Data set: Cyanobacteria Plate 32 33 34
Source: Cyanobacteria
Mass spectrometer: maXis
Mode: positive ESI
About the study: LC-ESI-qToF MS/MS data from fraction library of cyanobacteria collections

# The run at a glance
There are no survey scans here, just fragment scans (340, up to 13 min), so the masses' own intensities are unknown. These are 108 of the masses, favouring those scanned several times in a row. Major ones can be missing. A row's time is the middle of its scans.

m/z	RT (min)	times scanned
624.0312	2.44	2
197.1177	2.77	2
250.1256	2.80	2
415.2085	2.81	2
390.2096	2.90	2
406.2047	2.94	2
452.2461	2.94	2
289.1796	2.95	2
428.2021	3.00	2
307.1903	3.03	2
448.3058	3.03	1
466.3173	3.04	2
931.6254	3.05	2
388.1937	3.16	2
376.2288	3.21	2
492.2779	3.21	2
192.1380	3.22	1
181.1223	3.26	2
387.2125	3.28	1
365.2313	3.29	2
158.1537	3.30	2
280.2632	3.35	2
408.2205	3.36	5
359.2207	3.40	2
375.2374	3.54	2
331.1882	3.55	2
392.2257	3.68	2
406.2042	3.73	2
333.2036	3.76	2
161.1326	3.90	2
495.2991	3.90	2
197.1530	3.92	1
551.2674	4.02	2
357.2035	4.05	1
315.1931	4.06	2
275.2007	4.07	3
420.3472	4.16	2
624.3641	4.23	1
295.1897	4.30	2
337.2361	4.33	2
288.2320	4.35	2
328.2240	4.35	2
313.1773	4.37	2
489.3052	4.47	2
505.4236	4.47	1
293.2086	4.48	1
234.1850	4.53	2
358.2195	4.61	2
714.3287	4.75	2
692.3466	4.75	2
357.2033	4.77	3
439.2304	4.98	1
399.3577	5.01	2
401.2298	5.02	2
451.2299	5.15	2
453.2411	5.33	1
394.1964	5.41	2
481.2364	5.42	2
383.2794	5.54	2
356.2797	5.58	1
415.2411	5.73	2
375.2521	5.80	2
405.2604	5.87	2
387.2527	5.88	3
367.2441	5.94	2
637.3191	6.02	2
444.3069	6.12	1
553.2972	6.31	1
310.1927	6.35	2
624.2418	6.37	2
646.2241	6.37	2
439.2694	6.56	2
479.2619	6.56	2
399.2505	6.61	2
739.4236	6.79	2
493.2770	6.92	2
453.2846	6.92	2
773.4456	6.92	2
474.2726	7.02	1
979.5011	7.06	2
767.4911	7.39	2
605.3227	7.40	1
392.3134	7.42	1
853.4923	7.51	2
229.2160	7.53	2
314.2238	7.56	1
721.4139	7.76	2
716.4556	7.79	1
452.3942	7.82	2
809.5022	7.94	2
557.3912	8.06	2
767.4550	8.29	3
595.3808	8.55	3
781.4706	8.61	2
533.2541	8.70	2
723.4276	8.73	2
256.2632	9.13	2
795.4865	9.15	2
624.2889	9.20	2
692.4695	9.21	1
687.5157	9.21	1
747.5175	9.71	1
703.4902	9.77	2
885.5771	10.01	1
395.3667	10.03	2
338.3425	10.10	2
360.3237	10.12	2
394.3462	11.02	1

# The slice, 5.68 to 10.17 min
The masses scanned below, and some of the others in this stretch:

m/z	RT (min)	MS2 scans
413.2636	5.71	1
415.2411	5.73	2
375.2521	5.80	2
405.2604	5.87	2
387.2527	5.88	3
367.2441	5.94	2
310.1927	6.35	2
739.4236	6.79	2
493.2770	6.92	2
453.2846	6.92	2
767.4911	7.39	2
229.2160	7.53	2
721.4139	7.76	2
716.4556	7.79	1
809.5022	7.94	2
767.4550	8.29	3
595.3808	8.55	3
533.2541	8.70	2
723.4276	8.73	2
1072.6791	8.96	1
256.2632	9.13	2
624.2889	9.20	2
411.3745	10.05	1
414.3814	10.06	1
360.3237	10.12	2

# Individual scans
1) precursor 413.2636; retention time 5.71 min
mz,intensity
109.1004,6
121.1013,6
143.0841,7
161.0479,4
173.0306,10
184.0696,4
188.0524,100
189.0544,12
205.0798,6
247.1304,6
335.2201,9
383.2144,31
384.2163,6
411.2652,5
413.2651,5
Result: Fragments with one fitting formula: 121.1013 C9H13+, 109.1004 C8H13+. No formula scored well. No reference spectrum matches.

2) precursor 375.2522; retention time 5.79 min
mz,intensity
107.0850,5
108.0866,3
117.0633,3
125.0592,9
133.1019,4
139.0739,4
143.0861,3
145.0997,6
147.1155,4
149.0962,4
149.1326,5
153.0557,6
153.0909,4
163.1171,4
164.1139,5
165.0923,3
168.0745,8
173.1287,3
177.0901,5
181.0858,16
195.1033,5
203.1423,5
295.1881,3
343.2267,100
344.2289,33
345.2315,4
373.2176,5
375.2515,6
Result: Mass differences fit CH4O to 343.2267. Fragments with one fitting formula: 149.1326 C11H17+, 107.0850 C8H11+. No formula scored well. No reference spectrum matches.

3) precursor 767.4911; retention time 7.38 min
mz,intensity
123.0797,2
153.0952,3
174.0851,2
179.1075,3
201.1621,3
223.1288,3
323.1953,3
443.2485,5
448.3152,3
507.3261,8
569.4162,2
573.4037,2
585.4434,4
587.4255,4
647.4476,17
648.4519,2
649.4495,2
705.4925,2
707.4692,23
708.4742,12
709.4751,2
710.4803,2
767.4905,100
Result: Mass differences fit C2H4O2 to 707.4692, C6H12O6 to 587.4255. No formula scored well. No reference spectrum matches.

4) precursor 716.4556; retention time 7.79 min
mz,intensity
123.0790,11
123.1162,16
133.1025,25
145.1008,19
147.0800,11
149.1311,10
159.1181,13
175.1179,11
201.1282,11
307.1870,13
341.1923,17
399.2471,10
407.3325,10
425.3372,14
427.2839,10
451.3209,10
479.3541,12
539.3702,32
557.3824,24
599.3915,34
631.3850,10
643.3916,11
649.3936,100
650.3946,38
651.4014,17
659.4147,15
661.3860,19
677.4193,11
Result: Ion formula probably C37H66NO12+. Another ion of the same compound would help confirm this. Confidence 0.66.
Peaks:
  123.1162 C9H15+
  145.1008 C11H13+
  147.0800 C10H11O+
  201.1282 C14H17O+
  539.3702 C34H51O5+
  557.3824 C34H53O6+
  599.3915 C36H55O7+
  631.3850 C36H55O9+
  643.3916 C33H57NO11+•
  649.3936 C36H57O10+
  651.4014 C35H57NO10+•

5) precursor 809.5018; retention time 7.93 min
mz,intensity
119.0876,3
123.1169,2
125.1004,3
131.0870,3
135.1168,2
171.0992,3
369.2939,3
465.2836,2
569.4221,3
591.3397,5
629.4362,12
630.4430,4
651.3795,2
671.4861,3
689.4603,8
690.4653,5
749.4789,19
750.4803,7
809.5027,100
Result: Mass differences fit C2H4O2 to 749.4789, C6H12O6 to 629.4362. Fragments with one fitting formula: 135.1168 C10H15+, 123.1169 C9H15+. No formula scored well. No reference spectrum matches.

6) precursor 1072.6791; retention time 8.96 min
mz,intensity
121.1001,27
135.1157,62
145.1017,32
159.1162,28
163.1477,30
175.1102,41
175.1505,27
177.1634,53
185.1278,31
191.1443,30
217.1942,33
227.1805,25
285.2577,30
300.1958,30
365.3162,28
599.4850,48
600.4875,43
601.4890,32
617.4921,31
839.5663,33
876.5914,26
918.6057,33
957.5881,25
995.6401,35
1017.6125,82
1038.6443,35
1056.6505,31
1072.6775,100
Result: Fragments with one fitting formula: 163.1477 C12H19+, 159.1162 C12H15+, 145.1017 C11H13+. No formula scored well. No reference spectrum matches.

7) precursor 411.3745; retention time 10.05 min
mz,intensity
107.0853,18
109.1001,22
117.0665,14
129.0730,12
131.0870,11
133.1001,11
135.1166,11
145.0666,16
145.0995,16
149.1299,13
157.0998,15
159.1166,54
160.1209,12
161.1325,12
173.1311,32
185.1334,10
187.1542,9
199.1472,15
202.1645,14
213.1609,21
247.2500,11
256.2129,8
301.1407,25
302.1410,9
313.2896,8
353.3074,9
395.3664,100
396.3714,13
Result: Ion formula probably C28H47N2+. Much of the strong signal is not assigned to this ion.

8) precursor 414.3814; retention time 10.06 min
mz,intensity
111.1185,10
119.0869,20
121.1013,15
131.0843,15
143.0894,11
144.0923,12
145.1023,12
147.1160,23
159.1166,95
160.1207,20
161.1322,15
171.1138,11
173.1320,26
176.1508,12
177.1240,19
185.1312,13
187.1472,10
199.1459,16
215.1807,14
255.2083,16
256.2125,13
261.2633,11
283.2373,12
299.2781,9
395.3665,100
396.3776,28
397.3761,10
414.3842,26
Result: Fragments with one fitting formula: 173.1320 C13H17+, 161.1322 C12H17+, 159.1166 C12H15+, 147.1160 C11H15+, 121.1013 C9H13+. No formula scored well. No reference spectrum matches.

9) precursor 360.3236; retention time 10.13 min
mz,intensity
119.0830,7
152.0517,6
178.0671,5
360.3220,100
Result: The ion is C22H43NNaO+. Another ion of the same compound would help confirm this.

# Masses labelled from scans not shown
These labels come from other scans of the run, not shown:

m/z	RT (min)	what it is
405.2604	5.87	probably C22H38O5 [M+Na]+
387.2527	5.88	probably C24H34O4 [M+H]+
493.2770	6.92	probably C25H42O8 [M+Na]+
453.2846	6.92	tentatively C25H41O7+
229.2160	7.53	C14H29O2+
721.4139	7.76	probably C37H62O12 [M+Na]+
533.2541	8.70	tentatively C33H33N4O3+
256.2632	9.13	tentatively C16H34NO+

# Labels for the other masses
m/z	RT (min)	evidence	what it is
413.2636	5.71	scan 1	unknown
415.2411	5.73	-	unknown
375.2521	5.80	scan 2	unknown
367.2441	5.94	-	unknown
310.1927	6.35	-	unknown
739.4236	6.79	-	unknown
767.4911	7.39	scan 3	unknown
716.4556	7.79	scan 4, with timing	probably [M+NH4]+ of the molecule that gives 721.4139 (C37H62O12)
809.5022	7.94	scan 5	unknown
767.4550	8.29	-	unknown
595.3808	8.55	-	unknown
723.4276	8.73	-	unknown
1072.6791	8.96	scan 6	unknown
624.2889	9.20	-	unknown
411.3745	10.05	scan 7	tentatively C28H47N2+ (the spectrum may be mixed)
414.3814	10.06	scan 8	unknown
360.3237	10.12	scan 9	probably C22H43NNaO+

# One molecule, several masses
- At 7.76 min, 2 masses probably come from one molecule, C37H62O12: 721.4139 [M+Na]+ and 716.4556 [M+NH4]+.